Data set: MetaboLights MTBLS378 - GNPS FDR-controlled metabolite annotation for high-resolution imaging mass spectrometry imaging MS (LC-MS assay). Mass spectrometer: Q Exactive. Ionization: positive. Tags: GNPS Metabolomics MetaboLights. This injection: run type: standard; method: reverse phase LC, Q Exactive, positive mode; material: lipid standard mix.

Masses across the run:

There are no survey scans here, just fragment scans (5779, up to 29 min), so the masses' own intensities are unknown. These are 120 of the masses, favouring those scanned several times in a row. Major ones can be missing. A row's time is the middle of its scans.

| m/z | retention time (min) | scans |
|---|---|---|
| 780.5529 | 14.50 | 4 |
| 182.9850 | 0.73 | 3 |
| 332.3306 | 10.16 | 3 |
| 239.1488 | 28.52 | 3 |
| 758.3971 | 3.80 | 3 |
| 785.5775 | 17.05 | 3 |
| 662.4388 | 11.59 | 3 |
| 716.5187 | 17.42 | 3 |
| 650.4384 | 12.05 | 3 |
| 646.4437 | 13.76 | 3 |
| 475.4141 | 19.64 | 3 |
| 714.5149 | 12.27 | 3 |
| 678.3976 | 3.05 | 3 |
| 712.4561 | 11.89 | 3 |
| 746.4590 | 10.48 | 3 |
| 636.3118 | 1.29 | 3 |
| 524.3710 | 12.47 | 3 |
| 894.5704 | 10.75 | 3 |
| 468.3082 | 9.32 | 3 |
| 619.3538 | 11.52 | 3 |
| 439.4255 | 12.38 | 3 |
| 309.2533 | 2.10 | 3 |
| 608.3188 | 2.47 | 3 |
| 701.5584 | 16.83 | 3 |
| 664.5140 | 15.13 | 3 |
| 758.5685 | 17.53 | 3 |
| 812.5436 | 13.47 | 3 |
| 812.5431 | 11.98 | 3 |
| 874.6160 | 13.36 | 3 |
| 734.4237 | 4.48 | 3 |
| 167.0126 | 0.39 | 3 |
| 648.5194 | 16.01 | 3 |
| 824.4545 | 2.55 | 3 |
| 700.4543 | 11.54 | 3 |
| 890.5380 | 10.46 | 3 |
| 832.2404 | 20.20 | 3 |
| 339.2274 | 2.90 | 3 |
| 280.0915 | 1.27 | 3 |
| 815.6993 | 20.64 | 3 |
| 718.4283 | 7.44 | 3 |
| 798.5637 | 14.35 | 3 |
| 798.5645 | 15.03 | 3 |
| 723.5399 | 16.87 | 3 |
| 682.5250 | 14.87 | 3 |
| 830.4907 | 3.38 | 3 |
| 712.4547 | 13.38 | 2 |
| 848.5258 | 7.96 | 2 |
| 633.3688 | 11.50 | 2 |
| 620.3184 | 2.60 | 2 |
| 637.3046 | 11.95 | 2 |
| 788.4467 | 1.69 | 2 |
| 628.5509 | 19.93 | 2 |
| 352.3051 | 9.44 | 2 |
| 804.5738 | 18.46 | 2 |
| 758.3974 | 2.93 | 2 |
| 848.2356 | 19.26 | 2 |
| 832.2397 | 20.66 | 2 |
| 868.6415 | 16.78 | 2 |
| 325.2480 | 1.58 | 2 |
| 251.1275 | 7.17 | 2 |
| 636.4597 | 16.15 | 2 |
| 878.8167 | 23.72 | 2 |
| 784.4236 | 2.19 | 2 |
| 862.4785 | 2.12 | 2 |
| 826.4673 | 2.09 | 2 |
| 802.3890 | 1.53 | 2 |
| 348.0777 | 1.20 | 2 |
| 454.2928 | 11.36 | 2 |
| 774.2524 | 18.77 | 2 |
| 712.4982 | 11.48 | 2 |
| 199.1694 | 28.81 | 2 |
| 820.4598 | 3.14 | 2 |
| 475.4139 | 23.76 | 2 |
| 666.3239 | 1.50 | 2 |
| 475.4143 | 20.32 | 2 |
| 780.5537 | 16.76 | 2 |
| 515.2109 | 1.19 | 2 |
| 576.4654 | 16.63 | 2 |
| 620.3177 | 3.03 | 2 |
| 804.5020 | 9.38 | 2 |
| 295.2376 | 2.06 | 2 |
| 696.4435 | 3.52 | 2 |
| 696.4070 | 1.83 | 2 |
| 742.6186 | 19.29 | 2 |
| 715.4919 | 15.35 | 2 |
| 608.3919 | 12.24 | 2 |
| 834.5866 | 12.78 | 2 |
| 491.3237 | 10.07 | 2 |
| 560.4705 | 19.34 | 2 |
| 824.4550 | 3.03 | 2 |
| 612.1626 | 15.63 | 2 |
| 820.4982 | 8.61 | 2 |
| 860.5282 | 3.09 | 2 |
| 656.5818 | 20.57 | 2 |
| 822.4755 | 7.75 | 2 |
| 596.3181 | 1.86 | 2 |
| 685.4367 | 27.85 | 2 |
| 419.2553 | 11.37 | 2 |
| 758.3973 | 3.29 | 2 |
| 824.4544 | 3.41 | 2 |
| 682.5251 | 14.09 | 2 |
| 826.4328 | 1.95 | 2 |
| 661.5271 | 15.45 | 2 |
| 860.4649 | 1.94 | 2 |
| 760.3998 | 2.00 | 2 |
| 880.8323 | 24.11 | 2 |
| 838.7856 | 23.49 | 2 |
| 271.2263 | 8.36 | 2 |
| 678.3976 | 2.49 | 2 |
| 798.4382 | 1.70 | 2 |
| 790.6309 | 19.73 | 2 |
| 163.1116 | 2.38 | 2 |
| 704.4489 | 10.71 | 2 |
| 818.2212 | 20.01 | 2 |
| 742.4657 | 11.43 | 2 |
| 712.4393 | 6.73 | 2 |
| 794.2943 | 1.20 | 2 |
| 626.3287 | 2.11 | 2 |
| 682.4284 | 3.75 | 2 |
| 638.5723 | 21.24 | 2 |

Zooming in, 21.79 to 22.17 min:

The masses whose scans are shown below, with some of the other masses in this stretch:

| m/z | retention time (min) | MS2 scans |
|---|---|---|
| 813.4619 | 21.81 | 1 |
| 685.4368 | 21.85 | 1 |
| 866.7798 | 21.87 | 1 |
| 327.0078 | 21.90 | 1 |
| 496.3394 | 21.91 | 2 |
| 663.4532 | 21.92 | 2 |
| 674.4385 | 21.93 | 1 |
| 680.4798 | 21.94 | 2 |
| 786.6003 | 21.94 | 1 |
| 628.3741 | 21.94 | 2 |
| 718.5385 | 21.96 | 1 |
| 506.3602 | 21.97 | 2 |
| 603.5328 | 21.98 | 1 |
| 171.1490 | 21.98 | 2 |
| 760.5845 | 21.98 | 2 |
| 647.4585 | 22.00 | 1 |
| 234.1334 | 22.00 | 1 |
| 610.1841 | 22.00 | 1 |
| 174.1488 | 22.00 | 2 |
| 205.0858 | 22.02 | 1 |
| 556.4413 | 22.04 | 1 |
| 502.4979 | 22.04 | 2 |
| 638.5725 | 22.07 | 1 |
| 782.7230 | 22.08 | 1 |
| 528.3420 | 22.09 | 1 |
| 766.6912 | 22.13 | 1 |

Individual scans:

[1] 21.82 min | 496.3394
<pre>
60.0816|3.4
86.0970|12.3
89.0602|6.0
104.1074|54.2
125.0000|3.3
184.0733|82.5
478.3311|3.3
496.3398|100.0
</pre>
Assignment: lysophosphatidylcholine; LPC 16:0; C24H50NO7P; [M+H]+.
Peak assignments: 496.3398: precursor; 478.3311: C24H49NO6P+ loss of H2O; 104.1074: C5H14NO+; 86.0970: C5H12N+; 60.0816: C3H10N+

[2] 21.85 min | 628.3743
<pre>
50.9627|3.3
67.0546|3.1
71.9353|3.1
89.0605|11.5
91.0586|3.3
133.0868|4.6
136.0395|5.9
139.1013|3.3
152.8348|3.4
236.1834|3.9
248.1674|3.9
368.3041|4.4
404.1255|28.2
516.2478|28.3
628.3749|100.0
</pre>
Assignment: Ion formula C38H50N3O5+; adduct and structure open. This scan alone may not settle the call.
Peak assignments: 628.3749: precursor; 404.1255: C22H18N3O5+; 136.0395: C7H6NO2+; 67.0546: C5H7+

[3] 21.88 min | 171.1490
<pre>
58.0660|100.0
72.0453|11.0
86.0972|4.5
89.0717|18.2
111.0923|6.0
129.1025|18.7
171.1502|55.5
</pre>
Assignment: Ion formula C9H19N2O+; adduct and structure open.
Chance of each structure for C9H18N2O [M+H]+: 3-Cyclohexyl-1,1-dimethylurea, CN(C)C(=O)NC1CCCCC1, p=11%; none of these, p=89%
Peak assignments: 171.1502: precursor; 129.1025: C6H13N2O+ loss of C3H6; 111.0923: C6H11N2+ loss of C3H8O; 89.0717: C3H9N2O+ loss of C6H10; 86.0972: C5H12N+ loss of C4H7NO; 72.0453: C3H6NO+ loss of C6H13N; 58.0660: C3H8N+

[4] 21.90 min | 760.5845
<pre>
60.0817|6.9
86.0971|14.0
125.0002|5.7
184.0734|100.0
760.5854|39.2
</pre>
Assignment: Level 3: PC 34:1 | C42H82NO8P | [M+H]+.
Peak assignments: 760.5854: precursor; 86.0971: C5H12N+; 60.0817: C3H10N+

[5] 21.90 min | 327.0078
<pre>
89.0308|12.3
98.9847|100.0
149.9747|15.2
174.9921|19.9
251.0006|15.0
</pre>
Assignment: Ion formula C9H19Cl3O4P+; adduct and structure open.

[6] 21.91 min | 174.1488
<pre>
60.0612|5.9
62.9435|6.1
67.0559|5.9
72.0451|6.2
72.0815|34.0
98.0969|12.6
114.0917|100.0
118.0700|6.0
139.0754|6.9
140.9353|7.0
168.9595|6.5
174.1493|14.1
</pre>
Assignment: C9H20NO2+; most likely C9H19NO2 as [M+H]+. No structure assigned.
Chance of each structure for C9H19NO2 [M+H]+: CC(=O)CC(C)NC(C)(C)CO (in silico), p=14%; none of these, p=86%
Peak assignments: 174.1493: precursor; 114.0917: C6H12NO+ loss of C3H8O; 98.0969: C6H12N+ loss of C3H8O2; 72.0815: C4H10N+; 72.0451: C3H6NO+

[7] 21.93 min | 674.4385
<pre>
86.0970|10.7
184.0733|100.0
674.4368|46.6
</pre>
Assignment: Best ion formula, uncertain: C35H65NO9P+. Likely class: Glycerophospholipids.
Peak assignments: 674.4368: precursor; 86.0970: C5H12N+

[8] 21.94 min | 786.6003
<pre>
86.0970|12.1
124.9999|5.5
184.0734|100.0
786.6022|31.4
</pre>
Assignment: Fragments are those of a phosphatidylcholine. Mass fits PC 36:2, C44H84NO8P, as [M+H]+.
Peak assignments: 786.6022: precursor; 86.0970: C5H12N+

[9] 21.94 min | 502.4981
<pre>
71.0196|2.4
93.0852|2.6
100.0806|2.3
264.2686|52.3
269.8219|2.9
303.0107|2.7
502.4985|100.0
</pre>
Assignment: Best ion formula, uncertain: C34H64NO+.
Peak assignments: 502.4985: precursor; 264.2686: C18H34N+

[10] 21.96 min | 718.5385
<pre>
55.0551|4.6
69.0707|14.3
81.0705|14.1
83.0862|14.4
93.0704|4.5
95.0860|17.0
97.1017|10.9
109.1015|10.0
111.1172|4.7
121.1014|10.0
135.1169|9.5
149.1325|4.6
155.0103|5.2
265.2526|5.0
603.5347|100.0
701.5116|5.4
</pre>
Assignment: Ion formula C39H77NO8P+; adduct and structure open.

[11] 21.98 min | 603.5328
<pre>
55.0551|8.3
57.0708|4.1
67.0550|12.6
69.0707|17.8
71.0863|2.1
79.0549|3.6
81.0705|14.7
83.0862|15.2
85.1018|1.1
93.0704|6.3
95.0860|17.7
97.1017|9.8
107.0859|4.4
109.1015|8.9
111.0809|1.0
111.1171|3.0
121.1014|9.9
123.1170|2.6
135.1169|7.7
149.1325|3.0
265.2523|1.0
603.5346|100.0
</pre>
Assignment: C39H71O4+; most likely C39H72O5 as [M+H-H2O]+. No structure assigned. Likely class: Glycerolipids.
Peak assignments: 603.5346: precursor; 149.1325: C11H17+; 135.1169: C10H15+; 123.1170: C9H15+; 121.1014: C9H13+; 111.1171: C8H15+; 111.0809: C7H11O+; 109.1015: C8H13+; 107.0859: C8H11+; 97.1017: C7H13+; 95.0860: C7H11+; 93.0704: C7H9+; 85.1018: C6H13+; 83.0862: C6H11+; 81.0705: C6H9+; 79.0549: C6H7+; 71.0863: C5H11+; 69.0707: C5H9+; 67.0550: C5H7+; 57.0708: C4H9+; 55.0551: C4H7+

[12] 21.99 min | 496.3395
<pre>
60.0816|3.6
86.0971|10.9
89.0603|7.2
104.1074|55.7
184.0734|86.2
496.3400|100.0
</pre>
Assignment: Fragments are those of a lysophosphatidylcholine. Mass fits LPC 16:0, C24H50NO7P, as [M+H]+.
Peak assignments: 496.3400: precursor; 104.1074: C5H14NO+; 86.0971: C5H12N+; 60.0816: C3H10N+

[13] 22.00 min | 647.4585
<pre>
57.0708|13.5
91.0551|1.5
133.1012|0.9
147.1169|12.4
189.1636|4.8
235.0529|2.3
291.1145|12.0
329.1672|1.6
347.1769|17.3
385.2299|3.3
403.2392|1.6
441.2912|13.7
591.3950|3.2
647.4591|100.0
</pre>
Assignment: Ion formula C42H64O3P+; adduct and structure open. Likely class: Benzene and substituted derivatives.
Peak assignments: 647.4591: precursor; 291.1145: C16H20O3P+; 235.0529: C12H12O3P+; 189.1636: C14H21+; 147.1169: C11H15+; 133.1012: C10H13+; 91.0551: C7H7+; 57.0708: C4H9+

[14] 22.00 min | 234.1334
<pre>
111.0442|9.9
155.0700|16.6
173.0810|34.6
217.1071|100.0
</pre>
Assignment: Ion formula C10H20NO5+; adduct and structure open.
Peak assignments: 217.1071: C10H17O5+ loss of NH3; 173.0810: C8H13O4+ loss of C2H7NO; 155.0700: C8H11O3+; 111.0442: C6H7O2+

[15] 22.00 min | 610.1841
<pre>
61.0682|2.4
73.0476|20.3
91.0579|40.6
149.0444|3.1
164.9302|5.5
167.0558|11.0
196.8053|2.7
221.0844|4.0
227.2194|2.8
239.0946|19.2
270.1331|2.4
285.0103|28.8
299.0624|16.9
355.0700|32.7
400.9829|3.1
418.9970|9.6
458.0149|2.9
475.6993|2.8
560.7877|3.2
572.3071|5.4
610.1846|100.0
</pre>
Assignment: Likely siloxane background ion.

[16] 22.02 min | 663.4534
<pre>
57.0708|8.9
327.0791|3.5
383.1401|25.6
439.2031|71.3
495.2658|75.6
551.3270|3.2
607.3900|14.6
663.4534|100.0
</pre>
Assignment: Ion formula C42H64O4P+; adduct and structure open.

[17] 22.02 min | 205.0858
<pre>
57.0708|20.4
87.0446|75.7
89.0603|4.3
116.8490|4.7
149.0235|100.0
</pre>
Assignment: Likely Monobutyl phthalate, CCCCOC(=O)c1ccccc1C(=O)O or a close isomer (C12H14O4, [M+H-H2O]+).
Chance of each structure for C12H14O4 [M+H-H2O]+: Monobutyl phthalate, CCCCOC(=O)c1ccccc1C(=O)O, p=37%; none of these, p=63%
Peak assignments: 149.0235: C8H5O3+ loss of C4H8; 87.0446: C4H7O2+; 57.0708: C4H9+

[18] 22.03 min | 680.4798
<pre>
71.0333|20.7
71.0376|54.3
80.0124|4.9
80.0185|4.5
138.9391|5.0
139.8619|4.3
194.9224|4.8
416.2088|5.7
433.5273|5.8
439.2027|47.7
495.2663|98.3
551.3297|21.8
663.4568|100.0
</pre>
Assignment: Best ion formula, uncertain: C42H67NO4P+.
Peak assignments: 663.4568: C42H64O4P+ loss of NH3; 551.3297: C34H48O4P+; 495.2663: C30H40O4P+

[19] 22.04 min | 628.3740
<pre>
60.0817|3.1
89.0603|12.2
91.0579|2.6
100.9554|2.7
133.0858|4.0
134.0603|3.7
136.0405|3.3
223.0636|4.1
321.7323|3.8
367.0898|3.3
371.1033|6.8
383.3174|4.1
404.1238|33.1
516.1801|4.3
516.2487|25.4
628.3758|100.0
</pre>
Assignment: C38H50N3O5+; most likely C38H49N3O5 as [M+H]+. No structure assigned.

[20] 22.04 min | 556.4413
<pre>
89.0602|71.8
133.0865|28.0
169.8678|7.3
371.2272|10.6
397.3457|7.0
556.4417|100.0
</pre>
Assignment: Tentatively Octaethylene glycol monododecyl ether, CCCCCCCCCCCCOCCOCCOCCOCCOCCOCCOCCOCCO or a related isomer (C28H58O9, [M+NH4]+). Likely class: Organooxygen compounds.
Chance of each structure for C28H58O9 [M+NH4]+: Octaethylene glycol monododecyl ether, CCCCCCCCCCCCOCCOCCOCCOCCOCCOCCOCCOCCO, p=41%; CCCCCCOCCOCCOCCOCCOCCOCCOCCOCCOCCCCCC, p=11%; CCCCCCCOCCOCCOCCOCCOCCOCCOCCOCCOCCCCC, p=8%; none of these, p=40%
Peak assignments: 556.4417: precursor; 133.0865: C6H13O3+; 89.0602: C4H9O2+

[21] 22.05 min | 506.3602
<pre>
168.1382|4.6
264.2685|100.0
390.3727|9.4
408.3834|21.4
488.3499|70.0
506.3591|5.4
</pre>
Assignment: Ion formula C26H53NO6P+; adduct and structure open.

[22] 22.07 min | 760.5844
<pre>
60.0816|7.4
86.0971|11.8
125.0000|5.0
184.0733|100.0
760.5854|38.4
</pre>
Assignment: Fragments are those of a phosphatidylcholine. Mass fits PC 34:1, C42H82NO8P, as [M+H]+.
Peak assignments: 760.5854: precursor; 86.0971: C5H12N+; 60.0816: C3H10N+

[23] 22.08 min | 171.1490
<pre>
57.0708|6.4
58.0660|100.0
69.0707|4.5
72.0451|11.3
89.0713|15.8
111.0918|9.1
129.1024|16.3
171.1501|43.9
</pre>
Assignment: Ion formula C9H19N2O+; adduct and structure open.
Chance of each structure for C9H18N2O [M+H]+: 3-Cyclohexyl-1,1-dimethylurea, CN(C)C(=O)NC1CCCCC1, p=11%; none of these, p=89%
Peak assignments: 171.1501: precursor; 129.1024: C6H13N2O+ loss of C3H6; 111.0918: C6H11N2+ loss of C3H8O; 89.0713: C3H9N2O+ loss of C6H10; 72.0451: C3H6NO+ loss of C6H13N; 69.0707: C5H9+; 58.0660: C3H8N+; 57.0708: C4H9+

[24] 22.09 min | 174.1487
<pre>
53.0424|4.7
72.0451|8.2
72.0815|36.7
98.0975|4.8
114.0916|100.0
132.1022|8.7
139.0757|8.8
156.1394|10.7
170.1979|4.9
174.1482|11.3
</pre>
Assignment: C9H20NO2+; most likely C9H19NO2 as [M+H]+. No structure assigned.
Chance of each structure for C9H19NO2 [M+H]+: CC(=O)CC(C)NC(C)(C)CO (in silico), p=14%; none of these, p=86%
Peak assignments: 174.1482: precursor; 156.1394: C9H18NO+ loss of H2O; 132.1022: C6H14NO2+ loss of C3H6; 114.0916: C6H12NO+ loss of C3H8O; 98.0975: C6H12N+ loss of C3H8O2; 72.0815: C4H10N+; 72.0451: C3H6NO+

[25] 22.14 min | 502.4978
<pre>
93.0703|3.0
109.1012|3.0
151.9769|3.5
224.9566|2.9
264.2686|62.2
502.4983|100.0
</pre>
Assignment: Ion formula C34H64NO+; adduct and structure open.
Peak assignments: 502.4983: precursor; 264.2686: C18H34N+; 109.1012: C8H13+; 93.0703: C7H9+

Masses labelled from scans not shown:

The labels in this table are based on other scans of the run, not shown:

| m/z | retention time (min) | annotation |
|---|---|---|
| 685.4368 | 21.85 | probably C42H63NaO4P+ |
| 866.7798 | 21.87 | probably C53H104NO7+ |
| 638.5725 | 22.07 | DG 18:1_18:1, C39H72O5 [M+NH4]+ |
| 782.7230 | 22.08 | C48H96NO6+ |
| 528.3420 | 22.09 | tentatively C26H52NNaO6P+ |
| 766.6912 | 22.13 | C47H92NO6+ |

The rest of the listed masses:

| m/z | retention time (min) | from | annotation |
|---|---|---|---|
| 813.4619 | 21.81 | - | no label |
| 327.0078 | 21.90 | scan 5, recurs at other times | probably C9H19Cl3O4P+ (perhaps background, or a peak's tail) |
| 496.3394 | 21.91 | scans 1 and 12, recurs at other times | LPC 16:0, C24H50NO7P [M+H]+ (perhaps background, or a peak's tail) |
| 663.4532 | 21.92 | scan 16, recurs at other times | probably C42H64O4P+ (perhaps background, or a peak's tail) |
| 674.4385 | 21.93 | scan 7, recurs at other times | tentatively C35H65NO9P+ (perhaps background, or a peak's tail) |
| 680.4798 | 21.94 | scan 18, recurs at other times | tentatively C42H67NO4P+ (perhaps background, or a peak's tail) |
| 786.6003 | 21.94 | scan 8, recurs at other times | PC 36:2, C44H84NO8P [M+H]+ (perhaps background, or a peak's tail) |
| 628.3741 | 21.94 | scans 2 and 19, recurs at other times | probably C38H49N3O5 [M+H]+ (perhaps background, or a peak's tail) |
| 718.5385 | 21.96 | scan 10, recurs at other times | probably C39H77NO8P+ (perhaps background, or a peak's tail) |
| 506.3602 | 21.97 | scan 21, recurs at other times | probably C26H53NO6P+ (perhaps background, or a peak's tail) |
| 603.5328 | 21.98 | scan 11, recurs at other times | probably C39H72O5 [M+H-H2O]+ (perhaps background, or a peak's tail) |
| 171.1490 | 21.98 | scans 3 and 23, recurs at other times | C9H19N2O+ (perhaps background, or a peak's tail) |
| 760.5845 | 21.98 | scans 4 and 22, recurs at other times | PC 34:1, C42H82NO8P [M+H]+ (perhaps background, or a peak's tail) |
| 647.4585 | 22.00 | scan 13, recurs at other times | C42H64O3P+ (perhaps background, or a peak's tail) |
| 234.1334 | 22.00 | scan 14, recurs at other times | C10H20NO5+ (perhaps background, or a peak's tail) |
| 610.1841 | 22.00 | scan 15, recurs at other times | probably a siloxane background ion (perhaps background, or a peak's tail) |
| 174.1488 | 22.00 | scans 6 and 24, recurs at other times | probably C9H19NO2 [M+H]+ (perhaps background, or a peak's tail) |
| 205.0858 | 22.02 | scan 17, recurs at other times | likely Monobutyl phthalate or an isomer, C12H14O4 [M+H-H2O]+, usually a lab contaminant (perhaps background, or a peak's tail) |
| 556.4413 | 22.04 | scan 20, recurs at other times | tentatively Octaethylene glycol monododecyl ether or an isomer, C28H58O9 [M+NH4]+, usually a lab contaminant (perhaps background, or a peak's tail) |
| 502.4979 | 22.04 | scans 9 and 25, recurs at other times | tentatively C34H64NO+ (perhaps background, or a peak's tail) |